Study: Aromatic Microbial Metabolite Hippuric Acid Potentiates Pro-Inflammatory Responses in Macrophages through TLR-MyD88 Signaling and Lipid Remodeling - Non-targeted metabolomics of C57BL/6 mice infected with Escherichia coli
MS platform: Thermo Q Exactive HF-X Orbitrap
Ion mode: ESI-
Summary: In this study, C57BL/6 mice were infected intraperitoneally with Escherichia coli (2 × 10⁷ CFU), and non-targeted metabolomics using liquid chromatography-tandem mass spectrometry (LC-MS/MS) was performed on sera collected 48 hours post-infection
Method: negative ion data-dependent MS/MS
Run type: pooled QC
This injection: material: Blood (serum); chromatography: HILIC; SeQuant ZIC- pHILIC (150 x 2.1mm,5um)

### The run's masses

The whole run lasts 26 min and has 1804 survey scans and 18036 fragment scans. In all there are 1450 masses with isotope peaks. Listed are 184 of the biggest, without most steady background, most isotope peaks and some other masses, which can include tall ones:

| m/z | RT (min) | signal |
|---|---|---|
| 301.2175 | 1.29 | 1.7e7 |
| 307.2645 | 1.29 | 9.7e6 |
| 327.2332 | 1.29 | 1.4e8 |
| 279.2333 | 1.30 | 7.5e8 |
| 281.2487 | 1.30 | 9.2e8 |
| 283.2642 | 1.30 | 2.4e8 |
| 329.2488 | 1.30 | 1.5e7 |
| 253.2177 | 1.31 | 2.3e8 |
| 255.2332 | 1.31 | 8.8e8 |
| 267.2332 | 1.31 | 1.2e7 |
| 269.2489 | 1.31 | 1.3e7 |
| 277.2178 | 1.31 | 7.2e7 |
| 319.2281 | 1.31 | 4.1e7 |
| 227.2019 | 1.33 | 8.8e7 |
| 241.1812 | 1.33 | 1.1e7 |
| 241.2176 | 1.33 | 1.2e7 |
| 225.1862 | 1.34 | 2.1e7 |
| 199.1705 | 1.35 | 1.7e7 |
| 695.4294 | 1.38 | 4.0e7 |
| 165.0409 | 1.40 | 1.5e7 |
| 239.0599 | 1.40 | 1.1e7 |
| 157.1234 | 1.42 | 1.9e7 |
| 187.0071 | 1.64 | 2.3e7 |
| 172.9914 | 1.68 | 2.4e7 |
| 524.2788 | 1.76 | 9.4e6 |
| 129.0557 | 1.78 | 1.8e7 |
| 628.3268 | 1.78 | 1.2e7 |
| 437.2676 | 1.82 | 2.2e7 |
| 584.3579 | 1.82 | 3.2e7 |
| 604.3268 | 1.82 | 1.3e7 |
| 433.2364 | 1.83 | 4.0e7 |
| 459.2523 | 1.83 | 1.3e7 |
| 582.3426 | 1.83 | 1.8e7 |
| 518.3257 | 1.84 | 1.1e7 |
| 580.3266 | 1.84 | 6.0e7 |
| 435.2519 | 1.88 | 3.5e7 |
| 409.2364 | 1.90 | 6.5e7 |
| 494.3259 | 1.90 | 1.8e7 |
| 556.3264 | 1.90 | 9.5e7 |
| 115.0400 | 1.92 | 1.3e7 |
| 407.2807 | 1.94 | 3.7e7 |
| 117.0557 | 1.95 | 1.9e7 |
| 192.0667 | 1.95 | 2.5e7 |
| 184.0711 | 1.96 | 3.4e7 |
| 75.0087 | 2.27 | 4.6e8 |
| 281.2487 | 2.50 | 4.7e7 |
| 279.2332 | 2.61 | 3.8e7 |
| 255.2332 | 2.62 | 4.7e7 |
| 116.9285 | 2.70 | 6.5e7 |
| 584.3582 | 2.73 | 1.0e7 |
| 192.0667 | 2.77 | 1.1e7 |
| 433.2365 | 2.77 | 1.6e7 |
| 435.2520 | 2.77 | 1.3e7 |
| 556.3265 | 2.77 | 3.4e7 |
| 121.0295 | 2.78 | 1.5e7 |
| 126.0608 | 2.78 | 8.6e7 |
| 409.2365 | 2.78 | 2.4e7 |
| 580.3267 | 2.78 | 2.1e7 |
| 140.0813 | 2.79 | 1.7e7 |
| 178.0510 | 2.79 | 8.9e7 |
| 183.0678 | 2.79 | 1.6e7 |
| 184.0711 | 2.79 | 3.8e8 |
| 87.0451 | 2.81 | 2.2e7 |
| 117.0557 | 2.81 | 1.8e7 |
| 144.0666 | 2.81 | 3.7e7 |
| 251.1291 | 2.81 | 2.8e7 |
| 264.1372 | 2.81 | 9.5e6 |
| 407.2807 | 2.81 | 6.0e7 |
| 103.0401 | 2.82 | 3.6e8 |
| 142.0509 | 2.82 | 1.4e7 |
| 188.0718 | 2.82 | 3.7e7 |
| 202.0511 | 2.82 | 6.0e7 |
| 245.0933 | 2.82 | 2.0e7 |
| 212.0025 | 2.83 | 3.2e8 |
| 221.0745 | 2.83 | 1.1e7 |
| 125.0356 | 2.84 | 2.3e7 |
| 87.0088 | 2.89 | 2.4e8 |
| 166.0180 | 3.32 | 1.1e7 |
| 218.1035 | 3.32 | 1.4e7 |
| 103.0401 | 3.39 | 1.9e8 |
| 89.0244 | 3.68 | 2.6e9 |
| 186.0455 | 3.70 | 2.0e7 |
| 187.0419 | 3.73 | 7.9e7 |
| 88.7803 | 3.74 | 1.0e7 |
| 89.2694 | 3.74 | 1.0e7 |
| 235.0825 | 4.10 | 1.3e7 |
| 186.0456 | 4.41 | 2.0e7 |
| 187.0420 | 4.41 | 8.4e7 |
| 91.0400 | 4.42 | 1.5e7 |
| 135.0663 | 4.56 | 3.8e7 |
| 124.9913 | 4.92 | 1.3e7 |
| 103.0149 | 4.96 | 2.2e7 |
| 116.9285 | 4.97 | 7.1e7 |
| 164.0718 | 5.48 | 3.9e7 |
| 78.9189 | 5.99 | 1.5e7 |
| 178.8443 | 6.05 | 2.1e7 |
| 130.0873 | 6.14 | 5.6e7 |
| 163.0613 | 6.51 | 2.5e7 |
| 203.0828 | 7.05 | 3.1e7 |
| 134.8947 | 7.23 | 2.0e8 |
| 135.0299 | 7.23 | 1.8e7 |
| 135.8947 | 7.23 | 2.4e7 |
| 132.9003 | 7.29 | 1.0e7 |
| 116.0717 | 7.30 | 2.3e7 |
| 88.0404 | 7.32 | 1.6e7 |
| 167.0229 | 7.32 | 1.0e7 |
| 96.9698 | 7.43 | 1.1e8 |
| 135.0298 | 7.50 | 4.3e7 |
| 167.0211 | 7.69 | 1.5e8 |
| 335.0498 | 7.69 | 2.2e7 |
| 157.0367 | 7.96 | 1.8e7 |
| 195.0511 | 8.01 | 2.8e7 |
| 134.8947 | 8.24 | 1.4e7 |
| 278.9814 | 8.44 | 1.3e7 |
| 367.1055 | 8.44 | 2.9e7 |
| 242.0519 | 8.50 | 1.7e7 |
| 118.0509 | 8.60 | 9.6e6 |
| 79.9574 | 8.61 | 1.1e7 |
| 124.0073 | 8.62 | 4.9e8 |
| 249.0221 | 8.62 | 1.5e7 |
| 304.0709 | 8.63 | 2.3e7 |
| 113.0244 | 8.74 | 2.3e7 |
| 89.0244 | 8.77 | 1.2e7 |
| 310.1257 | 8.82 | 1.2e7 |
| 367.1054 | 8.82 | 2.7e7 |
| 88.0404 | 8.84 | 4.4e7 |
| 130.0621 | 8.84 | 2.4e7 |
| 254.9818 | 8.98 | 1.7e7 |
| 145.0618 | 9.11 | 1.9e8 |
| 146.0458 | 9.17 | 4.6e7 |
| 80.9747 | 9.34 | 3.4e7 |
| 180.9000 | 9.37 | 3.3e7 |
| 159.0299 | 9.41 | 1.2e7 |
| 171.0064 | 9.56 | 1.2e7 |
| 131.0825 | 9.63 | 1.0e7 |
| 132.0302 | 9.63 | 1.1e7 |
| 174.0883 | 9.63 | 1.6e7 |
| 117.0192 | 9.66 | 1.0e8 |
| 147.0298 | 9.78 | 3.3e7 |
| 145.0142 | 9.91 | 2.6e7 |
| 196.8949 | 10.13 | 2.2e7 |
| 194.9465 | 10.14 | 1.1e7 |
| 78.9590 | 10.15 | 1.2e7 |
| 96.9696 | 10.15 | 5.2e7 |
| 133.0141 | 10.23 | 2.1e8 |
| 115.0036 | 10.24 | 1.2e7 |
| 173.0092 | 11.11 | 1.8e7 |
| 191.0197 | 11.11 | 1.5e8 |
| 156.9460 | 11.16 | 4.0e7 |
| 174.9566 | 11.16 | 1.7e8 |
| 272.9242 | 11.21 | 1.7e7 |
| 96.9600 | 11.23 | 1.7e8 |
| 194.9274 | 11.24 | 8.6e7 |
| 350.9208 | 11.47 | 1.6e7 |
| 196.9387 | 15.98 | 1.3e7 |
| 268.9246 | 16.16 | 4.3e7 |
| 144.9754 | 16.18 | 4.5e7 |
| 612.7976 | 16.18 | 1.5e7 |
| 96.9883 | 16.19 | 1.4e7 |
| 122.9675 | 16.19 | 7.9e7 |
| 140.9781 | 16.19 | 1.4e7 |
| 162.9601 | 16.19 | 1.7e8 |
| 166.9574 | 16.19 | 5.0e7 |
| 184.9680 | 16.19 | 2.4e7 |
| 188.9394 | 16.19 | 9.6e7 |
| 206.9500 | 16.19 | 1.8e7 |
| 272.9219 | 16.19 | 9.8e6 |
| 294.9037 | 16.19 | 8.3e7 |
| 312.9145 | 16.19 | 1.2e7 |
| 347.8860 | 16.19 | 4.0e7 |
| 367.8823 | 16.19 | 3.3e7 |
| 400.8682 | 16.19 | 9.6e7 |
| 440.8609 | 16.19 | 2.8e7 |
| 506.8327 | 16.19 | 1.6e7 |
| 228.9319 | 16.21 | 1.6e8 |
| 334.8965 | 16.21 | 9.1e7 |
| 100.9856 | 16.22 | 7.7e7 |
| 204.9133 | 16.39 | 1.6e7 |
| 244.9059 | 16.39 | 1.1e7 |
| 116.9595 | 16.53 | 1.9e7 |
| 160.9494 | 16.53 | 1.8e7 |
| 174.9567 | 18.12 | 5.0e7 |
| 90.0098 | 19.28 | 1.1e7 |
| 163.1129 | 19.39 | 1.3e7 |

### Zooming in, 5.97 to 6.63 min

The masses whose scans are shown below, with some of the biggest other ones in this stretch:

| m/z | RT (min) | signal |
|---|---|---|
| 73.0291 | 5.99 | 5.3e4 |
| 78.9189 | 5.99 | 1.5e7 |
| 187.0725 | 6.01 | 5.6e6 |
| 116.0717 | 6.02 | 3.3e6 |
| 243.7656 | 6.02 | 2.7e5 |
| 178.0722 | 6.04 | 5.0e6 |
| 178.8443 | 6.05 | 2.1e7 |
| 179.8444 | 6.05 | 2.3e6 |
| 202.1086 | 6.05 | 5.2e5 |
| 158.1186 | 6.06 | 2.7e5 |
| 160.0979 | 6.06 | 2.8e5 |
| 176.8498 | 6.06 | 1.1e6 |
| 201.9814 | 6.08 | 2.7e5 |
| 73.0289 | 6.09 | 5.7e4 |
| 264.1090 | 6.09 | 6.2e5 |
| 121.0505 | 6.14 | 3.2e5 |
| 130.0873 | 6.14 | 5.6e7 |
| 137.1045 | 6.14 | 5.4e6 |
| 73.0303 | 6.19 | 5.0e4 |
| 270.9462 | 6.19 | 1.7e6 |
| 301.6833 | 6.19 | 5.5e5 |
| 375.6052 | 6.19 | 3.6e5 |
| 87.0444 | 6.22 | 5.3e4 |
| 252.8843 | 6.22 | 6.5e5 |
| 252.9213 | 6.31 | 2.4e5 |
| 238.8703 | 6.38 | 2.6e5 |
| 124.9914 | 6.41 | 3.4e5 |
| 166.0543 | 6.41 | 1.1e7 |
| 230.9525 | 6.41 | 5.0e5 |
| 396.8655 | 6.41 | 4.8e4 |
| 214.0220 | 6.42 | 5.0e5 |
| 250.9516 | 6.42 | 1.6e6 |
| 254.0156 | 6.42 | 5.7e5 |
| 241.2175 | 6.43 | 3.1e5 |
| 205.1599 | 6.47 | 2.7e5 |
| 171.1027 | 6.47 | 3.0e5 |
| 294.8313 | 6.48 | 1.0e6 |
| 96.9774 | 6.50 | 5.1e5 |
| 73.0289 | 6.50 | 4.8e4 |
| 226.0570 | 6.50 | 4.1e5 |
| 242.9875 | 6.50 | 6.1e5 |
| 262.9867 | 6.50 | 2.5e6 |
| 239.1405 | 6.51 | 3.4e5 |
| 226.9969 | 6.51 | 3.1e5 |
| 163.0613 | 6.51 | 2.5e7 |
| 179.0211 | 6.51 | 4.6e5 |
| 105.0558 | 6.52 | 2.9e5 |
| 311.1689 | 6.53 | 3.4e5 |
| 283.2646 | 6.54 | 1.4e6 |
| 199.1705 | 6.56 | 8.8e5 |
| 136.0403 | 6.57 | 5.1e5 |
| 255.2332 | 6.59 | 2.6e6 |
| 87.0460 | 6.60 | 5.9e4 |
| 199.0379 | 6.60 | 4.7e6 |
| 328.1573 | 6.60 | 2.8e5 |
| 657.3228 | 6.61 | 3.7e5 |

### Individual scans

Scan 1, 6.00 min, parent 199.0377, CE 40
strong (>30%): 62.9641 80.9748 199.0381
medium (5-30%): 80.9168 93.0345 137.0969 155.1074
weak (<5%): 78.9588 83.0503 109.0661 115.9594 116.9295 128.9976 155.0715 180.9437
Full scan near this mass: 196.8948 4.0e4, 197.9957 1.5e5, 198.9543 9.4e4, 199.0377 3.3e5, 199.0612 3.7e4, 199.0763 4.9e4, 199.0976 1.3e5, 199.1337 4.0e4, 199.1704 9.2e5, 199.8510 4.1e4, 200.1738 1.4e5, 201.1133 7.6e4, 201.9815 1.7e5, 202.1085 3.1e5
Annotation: Assigned ions: 83.0503 C5H7O-, 80.9748 H2O3P-. Best ion formula, uncertain: C5H12O6P-. The spectrum may be mixed.
Candidates for C5H13O6P [M-H]-, with the chance of each: OCC(CO)(CO)COP(O)O, p=0.24 | something else, p=0.76

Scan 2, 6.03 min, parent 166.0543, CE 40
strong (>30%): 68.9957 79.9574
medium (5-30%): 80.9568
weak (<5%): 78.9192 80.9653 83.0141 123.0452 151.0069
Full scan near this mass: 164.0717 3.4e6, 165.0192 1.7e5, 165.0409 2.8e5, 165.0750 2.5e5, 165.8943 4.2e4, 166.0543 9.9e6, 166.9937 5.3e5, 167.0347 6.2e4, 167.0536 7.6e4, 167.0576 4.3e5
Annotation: Best ion formula, uncertain: C5H12NO3S-. A better scan would help confirm this. Some main peaks are unassigned, so the spectrum may be mixed.

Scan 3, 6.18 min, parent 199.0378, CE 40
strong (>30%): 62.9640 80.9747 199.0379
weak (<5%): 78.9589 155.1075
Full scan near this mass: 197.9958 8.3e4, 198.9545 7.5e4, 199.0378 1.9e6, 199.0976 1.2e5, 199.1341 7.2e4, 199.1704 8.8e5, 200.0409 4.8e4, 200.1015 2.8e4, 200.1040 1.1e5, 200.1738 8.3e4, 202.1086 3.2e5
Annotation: Fragments: 80.9747 H2O3P-, 78.9589 O3P-. Best ion formula, uncertain: C5H12O6P-.
Candidates for C5H13O6P [M-H]-, with the chance of each: OCC(CO)(CO)COP(O)O, p=0.24 | something else, p=0.76

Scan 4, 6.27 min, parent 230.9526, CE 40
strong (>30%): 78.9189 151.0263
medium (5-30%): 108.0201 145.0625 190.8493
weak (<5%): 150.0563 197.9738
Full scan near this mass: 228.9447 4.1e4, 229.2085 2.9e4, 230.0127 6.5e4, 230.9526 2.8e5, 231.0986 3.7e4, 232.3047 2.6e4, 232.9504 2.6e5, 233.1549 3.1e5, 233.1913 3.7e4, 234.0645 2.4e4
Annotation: Composition C5H4BrN4O2-; not identified further.

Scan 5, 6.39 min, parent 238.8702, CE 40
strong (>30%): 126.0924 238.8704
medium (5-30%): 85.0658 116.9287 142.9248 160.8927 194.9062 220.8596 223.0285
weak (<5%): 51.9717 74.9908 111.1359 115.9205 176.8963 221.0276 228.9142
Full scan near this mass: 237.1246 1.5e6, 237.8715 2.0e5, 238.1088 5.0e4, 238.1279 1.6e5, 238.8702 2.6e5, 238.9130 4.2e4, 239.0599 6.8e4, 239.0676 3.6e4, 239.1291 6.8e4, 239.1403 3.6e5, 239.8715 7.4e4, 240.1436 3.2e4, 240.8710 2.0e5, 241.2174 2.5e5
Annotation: No formula scored well. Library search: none. The spectrum may be mixed.

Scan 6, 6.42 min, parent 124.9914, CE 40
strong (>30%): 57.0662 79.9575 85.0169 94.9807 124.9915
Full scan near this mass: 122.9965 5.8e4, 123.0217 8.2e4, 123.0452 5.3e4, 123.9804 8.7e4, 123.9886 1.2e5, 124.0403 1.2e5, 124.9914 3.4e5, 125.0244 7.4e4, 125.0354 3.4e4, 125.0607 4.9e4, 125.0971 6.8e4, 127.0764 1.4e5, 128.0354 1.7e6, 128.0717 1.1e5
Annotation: Losses from the precursor: CH2O to 94.9807. Tentatively Isethionic acid, O=S(=O)(O)CCO (C2H6O4S, [M-H]-).
Candidates for C2H6O4S [M-H]-, with the chance of each: Isethionic acid, O=S(=O)(O)CCO, p=0.51 | something else, p=0.49

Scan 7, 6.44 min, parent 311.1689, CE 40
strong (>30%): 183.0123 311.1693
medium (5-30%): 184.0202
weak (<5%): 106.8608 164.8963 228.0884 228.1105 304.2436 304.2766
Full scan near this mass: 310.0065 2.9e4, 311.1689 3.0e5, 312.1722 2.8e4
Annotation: Best ion formula, uncertain: C17H27O3S-.

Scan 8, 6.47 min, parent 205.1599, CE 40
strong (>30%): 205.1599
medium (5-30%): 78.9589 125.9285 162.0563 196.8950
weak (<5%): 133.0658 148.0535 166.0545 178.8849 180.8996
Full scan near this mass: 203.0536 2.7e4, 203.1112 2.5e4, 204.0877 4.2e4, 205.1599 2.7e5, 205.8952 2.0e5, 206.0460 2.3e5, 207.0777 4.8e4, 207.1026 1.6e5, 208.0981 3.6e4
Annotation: Best ion formula, uncertain: C14H21O-. The call may need more than this one scan.

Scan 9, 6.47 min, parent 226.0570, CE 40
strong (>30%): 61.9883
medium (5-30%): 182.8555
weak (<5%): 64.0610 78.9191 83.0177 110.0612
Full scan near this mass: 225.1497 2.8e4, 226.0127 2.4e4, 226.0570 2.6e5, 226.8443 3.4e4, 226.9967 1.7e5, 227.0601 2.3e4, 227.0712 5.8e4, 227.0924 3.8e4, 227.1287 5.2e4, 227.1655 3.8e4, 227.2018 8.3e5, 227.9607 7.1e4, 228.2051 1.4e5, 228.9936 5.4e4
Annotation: Best ion formula, uncertain: C6H12NO8-.

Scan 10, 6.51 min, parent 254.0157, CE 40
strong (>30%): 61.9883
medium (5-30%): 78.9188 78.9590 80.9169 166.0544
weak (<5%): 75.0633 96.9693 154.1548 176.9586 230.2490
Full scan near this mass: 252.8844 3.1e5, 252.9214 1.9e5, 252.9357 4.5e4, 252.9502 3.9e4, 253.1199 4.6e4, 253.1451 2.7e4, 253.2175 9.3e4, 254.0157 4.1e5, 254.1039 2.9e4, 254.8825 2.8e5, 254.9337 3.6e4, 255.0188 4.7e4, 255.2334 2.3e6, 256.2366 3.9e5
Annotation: Formula candidates: C7H12NO5S2- 0.08. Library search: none.

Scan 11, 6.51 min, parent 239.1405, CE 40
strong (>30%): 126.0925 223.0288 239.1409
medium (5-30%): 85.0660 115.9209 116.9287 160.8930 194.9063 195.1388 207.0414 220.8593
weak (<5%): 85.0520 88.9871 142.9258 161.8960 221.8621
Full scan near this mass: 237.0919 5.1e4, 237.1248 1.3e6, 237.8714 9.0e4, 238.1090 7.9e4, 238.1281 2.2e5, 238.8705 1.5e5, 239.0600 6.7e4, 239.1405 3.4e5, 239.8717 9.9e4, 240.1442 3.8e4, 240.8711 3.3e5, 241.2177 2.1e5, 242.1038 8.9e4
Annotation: No formula scored well. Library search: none.

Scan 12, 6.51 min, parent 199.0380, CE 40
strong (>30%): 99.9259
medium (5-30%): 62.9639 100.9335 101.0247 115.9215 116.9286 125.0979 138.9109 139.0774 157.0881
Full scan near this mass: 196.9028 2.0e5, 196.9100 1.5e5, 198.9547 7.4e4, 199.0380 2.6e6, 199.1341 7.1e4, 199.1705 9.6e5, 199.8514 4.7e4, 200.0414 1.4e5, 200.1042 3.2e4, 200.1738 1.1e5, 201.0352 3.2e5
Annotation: Reads as inorganic or metal-containing ion.

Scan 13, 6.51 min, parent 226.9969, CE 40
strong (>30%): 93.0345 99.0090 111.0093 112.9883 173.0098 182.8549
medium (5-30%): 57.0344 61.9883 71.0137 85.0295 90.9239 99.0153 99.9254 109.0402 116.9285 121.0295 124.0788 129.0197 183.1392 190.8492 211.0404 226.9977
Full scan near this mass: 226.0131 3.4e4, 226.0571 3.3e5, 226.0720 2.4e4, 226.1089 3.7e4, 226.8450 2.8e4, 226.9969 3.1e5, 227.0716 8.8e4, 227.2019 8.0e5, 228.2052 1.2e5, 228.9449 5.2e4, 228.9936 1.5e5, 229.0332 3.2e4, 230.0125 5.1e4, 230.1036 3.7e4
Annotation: Assigned ions: 173.0098 C6H5O6-, 112.9883 C4HO4-, 111.0093 C5H3O3-, 99.0090 C4H3O3-. Best ion formula, uncertain: C6H8ClO7-. The spectrum may be mixed.

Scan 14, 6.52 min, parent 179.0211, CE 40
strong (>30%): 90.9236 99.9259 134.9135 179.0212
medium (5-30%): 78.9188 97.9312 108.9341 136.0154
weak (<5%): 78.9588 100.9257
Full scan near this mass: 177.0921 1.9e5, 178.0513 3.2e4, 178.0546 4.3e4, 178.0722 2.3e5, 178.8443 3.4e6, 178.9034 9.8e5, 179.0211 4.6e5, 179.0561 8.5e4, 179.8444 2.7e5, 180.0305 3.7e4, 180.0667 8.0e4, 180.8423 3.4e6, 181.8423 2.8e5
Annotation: Reads as inorganic or metal-containing ion. The spectrum may be mixed.

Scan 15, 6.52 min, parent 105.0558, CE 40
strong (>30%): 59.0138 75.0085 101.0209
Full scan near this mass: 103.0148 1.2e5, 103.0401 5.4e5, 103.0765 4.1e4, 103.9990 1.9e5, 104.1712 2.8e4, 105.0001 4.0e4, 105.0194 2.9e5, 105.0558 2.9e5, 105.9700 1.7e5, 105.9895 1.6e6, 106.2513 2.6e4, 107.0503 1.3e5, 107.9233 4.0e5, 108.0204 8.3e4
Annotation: Losses from the precursor: C2H6O to 59.0138. Fragment formulas: 75.0085 C2H3O3-, 59.0138 C2H3O2-. Ion C4H9O3-, likely [M-H]- of C4H10O3; structure open. The spectrum may be mixed.

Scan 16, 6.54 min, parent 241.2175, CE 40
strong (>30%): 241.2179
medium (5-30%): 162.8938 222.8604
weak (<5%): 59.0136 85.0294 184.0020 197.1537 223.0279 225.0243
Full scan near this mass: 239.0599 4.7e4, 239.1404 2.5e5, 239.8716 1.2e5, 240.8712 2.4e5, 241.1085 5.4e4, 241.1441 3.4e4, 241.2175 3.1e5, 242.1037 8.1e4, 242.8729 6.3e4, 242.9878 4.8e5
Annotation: Ion C15H29O2-, likely [M-H]- of C15H30O2; structure open. The spectrum may be mixed.

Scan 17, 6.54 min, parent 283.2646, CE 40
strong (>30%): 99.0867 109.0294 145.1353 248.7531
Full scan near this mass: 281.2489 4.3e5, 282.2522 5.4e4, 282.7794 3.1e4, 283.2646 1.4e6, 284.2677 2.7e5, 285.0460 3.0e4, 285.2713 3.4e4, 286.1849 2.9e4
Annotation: Best ion formula, uncertain: C18H35O2-. Some main peaks are unassigned, so the spectrum may be mixed.

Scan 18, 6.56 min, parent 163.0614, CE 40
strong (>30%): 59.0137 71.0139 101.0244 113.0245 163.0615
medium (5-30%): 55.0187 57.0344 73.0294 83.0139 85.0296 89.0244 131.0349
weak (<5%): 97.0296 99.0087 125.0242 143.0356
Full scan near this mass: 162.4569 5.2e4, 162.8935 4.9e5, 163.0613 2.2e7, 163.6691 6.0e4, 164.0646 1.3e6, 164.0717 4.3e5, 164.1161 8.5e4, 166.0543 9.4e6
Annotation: Assigned ions: 101.0244 C4H5O3-, 71.0139 C3H3O2-. Composition C6H11O5-; not identified further. Likely class: Organooxygen compounds.

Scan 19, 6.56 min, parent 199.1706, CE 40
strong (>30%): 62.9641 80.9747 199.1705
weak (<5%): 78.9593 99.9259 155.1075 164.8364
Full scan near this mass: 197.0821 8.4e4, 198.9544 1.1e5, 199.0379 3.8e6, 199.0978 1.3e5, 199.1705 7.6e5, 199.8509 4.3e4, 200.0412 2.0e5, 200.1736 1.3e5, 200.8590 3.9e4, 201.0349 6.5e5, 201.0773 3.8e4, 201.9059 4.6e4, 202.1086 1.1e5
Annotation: Ion C12H23O2-, likely [M-H]- of C12H24O2; structure open. The spectrum may be mixed.

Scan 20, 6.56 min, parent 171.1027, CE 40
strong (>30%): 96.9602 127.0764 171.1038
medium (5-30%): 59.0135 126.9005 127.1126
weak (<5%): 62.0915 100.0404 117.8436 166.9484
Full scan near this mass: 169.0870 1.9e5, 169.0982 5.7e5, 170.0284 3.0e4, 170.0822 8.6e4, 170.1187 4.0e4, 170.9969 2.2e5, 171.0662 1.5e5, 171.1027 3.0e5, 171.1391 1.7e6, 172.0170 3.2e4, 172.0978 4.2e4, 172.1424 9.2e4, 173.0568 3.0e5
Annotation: Peaks explained: 127.1126 C8H15O-, 127.0764 C7H11O2-, 59.0135 C2H3O2-. Best ion formula, uncertain: C9H15O3-. The spectrum may be mixed.

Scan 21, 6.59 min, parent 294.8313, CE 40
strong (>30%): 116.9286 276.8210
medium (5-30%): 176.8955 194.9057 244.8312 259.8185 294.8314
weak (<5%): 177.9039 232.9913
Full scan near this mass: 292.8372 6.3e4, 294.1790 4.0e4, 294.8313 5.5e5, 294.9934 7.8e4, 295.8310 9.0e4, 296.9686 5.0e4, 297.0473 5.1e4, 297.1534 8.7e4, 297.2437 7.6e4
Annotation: Reads as inorganic or metal-containing ion.

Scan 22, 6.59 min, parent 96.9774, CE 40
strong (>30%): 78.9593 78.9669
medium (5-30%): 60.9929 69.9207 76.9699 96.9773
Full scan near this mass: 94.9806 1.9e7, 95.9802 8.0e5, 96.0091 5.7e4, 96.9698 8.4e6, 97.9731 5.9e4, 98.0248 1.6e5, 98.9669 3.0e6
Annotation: Reads as inorganic or metal-containing ion. The spectrum may be mixed.

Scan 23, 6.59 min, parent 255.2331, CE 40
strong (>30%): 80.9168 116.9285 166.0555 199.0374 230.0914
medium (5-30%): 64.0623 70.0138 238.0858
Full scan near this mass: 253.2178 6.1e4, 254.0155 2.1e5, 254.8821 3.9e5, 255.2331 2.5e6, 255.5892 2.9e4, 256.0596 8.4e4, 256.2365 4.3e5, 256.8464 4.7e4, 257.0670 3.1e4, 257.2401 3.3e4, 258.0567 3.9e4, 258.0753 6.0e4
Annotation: Best ion formula, uncertain: C16H31O2-. Some main peaks are unassigned, so the spectrum may be mixed.

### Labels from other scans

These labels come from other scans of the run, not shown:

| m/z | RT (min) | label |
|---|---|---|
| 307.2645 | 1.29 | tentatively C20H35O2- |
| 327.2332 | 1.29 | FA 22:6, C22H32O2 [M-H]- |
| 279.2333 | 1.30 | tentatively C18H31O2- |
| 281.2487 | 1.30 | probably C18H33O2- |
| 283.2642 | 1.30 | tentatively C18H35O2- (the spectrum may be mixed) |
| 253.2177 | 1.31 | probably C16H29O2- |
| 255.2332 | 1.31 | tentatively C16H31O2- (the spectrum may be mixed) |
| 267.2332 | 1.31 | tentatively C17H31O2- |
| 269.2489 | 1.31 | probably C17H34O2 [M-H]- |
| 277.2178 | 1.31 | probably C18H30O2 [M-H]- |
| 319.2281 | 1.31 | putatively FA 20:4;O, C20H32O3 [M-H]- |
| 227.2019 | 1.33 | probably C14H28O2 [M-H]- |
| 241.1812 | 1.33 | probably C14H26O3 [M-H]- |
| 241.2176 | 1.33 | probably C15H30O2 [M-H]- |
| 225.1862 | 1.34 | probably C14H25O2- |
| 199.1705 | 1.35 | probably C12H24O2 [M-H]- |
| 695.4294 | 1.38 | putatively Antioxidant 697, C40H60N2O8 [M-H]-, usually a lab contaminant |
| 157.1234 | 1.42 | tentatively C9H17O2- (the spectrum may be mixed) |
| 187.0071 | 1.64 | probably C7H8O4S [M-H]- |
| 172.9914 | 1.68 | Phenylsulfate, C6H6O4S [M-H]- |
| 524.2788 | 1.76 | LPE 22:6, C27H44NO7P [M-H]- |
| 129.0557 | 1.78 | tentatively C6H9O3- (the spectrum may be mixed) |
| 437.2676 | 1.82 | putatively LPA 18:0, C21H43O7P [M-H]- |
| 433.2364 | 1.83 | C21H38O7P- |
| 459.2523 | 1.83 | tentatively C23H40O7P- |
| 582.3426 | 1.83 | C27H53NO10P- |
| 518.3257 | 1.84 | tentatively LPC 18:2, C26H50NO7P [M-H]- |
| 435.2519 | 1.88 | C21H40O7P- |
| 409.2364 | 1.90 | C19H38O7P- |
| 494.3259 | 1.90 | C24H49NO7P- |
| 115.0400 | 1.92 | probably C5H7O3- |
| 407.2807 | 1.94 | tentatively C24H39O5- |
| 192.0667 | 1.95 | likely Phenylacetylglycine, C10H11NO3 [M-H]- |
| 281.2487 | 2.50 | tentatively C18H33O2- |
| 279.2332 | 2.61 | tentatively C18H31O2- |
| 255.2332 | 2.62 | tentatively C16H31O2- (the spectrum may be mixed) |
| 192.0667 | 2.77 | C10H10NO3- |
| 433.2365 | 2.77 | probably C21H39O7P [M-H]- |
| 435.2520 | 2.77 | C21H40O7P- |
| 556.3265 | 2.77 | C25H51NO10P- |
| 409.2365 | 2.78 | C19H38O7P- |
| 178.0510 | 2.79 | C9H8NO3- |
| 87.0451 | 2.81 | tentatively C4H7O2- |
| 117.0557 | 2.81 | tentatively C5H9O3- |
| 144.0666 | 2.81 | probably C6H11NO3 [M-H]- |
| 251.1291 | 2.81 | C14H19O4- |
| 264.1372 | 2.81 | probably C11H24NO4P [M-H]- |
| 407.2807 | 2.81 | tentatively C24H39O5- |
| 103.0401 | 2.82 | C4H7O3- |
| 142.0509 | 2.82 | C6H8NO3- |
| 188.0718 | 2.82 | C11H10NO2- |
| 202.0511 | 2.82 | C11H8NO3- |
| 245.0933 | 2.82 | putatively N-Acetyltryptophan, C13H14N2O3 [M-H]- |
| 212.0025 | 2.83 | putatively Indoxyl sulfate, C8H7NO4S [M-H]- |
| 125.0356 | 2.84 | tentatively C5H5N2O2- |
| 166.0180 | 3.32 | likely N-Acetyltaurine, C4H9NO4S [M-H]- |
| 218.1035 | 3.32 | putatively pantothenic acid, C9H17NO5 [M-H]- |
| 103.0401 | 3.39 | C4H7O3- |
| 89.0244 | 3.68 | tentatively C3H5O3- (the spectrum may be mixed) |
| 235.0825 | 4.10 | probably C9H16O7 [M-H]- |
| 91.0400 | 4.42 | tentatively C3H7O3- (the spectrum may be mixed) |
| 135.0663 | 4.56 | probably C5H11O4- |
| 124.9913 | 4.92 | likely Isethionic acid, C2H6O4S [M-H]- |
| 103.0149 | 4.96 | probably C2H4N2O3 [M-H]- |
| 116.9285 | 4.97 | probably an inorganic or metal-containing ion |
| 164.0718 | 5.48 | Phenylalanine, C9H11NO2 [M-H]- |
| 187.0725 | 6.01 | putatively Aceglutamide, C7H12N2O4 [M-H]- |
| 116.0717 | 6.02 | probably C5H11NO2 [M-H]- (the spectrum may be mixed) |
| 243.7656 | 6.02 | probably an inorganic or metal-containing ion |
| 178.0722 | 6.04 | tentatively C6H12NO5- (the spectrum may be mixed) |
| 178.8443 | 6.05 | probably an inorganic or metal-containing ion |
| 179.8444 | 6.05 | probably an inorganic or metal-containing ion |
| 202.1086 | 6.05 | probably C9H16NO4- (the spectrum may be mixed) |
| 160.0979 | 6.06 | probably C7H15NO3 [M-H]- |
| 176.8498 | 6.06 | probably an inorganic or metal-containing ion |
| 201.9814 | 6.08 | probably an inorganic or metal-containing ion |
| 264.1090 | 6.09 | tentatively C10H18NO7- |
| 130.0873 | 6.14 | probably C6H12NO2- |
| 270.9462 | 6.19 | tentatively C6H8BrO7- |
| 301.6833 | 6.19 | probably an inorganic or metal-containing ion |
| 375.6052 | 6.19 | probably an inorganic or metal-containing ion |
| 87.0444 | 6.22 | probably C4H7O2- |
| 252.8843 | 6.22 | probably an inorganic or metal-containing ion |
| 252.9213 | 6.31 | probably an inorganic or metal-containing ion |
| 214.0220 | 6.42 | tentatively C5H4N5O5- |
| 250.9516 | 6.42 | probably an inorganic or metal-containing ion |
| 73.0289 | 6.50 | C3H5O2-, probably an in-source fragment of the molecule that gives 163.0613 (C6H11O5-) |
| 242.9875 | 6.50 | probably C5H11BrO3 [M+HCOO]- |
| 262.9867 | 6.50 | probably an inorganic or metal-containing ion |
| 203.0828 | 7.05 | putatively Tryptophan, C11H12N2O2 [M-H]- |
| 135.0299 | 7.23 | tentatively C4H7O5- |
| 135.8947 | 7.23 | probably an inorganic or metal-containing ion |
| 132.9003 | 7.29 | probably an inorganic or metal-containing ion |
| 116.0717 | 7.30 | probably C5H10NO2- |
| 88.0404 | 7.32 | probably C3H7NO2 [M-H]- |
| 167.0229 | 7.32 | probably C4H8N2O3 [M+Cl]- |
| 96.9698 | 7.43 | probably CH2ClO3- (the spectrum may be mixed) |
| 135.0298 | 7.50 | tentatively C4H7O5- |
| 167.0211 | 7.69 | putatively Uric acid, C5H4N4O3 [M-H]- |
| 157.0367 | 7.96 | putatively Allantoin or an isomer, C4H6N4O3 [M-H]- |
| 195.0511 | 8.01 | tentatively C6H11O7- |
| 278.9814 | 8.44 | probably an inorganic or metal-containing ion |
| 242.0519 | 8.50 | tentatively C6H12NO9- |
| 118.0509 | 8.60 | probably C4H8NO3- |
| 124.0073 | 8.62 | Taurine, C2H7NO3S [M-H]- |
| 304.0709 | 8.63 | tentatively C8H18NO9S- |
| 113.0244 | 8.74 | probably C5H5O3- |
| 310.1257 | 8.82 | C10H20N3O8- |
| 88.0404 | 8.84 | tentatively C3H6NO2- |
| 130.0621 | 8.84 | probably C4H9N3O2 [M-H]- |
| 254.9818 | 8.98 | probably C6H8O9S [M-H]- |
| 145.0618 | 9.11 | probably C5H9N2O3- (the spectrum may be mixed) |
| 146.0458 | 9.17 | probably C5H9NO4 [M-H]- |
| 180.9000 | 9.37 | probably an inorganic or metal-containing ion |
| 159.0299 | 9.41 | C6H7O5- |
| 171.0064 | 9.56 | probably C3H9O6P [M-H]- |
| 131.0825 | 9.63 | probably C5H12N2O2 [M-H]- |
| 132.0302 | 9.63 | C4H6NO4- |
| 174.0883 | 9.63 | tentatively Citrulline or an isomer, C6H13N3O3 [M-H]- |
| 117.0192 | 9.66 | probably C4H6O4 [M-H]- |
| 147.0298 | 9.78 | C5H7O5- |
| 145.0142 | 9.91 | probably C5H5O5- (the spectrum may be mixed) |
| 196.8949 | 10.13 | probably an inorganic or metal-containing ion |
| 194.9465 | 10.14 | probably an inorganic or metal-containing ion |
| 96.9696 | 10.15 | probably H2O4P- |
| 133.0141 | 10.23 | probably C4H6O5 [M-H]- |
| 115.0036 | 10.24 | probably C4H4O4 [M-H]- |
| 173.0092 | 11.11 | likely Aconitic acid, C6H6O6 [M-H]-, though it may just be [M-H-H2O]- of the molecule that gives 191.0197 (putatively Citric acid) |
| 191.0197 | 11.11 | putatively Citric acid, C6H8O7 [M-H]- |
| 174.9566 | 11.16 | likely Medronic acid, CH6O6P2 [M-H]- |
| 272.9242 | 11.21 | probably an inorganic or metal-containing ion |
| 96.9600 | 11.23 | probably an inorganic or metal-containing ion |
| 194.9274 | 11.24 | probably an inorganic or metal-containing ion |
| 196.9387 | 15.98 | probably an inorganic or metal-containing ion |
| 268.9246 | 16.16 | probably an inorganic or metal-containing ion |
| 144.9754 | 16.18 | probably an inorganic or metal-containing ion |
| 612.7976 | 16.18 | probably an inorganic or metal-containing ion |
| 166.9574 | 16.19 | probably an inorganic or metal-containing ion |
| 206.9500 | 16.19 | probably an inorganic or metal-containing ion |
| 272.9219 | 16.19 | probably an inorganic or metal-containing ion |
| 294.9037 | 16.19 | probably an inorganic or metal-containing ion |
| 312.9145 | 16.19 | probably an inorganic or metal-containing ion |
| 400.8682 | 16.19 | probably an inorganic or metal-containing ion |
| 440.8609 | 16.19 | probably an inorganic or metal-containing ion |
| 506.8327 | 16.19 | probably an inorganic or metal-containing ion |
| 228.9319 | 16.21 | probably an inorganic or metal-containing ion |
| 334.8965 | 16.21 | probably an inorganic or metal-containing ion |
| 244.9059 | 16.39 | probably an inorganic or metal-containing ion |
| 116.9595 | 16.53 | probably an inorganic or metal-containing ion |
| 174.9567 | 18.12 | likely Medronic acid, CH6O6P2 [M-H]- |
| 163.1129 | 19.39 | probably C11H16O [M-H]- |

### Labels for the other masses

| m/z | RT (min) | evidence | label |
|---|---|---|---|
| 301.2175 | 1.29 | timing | probably [M-H-H2O]- of the molecule that gives 319.2281 (putatively FA 20:4;O) |
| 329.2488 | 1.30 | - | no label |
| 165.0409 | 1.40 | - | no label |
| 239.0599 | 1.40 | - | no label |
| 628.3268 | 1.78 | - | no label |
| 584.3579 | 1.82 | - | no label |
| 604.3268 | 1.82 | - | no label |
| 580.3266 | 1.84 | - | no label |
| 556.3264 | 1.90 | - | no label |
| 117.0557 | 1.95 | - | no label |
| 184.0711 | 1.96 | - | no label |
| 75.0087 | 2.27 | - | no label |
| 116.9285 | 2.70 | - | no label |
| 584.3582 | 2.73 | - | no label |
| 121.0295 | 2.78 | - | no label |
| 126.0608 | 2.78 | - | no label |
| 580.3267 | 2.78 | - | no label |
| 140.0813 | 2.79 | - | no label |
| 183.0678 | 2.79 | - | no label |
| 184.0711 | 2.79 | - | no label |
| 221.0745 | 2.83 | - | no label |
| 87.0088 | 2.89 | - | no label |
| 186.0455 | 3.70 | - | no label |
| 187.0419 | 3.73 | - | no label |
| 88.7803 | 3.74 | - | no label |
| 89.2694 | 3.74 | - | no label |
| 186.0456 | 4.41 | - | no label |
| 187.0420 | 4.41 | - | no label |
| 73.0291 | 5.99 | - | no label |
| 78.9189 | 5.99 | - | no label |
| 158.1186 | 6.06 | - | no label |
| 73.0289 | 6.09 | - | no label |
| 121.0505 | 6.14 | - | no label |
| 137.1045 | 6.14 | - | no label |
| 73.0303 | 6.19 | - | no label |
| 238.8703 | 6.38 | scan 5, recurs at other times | no label (perhaps background, or a peak's tail) |
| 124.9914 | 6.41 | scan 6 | tentatively Isethionic acid, C2H6O4S [M-H]- |
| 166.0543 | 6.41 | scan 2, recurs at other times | tentatively C5H12NO3S- (the spectrum may be mixed) (perhaps background, or a peak's tail) |
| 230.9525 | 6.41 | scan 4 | C5H4BrN4O2- |
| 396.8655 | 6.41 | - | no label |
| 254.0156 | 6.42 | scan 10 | no label |
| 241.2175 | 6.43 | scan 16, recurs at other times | probably C15H30O2 [M-H]- (the spectrum may be mixed) (perhaps background, or a peak's tail) |
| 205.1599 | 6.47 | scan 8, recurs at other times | tentatively C14H21O- (perhaps background, or a peak's tail) |
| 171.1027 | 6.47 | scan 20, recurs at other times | tentatively C9H15O3- (the spectrum may be mixed) (perhaps background, or a peak's tail) |
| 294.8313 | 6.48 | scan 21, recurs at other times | probably an inorganic or metal-containing ion (perhaps background, or a peak's tail) |
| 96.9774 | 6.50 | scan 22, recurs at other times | probably an inorganic or metal-containing ion (perhaps background, or a peak's tail) |
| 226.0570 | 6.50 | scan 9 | tentatively C6H12NO8- |
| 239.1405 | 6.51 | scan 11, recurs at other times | no label (perhaps background, or a peak's tail) |
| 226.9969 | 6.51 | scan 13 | tentatively C6H8ClO7- (the spectrum may be mixed) |
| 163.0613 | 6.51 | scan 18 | C6H11O5- |
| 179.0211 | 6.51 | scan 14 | probably an inorganic or metal-containing ion |
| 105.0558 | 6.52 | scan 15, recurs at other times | probably C4H10O3 [M-H]- (the spectrum may be mixed) (perhaps background, or a peak's tail) |
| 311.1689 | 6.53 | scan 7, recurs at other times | tentatively C17H27O3S- (perhaps background, or a peak's tail) |
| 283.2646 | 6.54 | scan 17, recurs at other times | tentatively C18H35O2- (the spectrum may be mixed) (perhaps background, or a peak's tail) |
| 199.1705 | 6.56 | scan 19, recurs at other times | probably C12H24O2 [M-H]- (the spectrum may be mixed) (perhaps background, or a peak's tail) |
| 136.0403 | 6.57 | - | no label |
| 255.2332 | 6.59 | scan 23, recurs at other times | tentatively C16H31O2- (the spectrum may be mixed) (perhaps background, or a peak's tail) |
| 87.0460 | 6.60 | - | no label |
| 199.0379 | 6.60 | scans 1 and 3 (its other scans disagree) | tentatively C5H12O6P- (the spectrum may be mixed) |
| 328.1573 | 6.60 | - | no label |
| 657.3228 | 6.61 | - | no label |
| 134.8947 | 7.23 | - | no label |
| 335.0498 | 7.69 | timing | probably [2M-H]- of the molecule that gives 167.0211 (putatively Uric acid) |
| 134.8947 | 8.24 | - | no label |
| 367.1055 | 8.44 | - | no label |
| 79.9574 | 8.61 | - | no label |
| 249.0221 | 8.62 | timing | probably [2M-H]- of the molecule that gives 124.0073 (Taurine) |
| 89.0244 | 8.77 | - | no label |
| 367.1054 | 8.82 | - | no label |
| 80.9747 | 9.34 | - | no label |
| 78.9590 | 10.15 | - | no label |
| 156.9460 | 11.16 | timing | probably [M-H-H2O]- of the molecule that gives 174.9566 (likely Medronic acid) |
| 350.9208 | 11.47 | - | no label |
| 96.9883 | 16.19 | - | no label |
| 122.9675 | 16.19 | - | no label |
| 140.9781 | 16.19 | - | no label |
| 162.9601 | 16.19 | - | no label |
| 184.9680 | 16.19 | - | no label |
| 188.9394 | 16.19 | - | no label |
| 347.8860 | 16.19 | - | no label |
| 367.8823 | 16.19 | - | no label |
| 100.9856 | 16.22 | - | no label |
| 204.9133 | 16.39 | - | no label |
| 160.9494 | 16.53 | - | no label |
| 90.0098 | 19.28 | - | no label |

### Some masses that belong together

- At 1.31 min, 2 masses probably come from one molecule, putatively FA 20:4;O (C20H32O3): 319.2281 [M-H]- and 301.2175 [M-H-H2O]-.
- At 7.69 min, 2 masses probably come from one molecule, putatively Uric acid (C5H4N4O3): 167.0211 [M-H]- and 335.0498 [2M-H]-.
- At 8.62 min, 2 masses probably come from one molecule, Taurine (C2H7NO3S): 124.0073 [M-H]- and 249.0221 [2M-H]-.
- At 11.16 min, 2 masses probably come from one molecule, likely Medronic acid (CH6O6P2): 174.9566 [M-H]- and 156.9460 [M-H-H2O]-.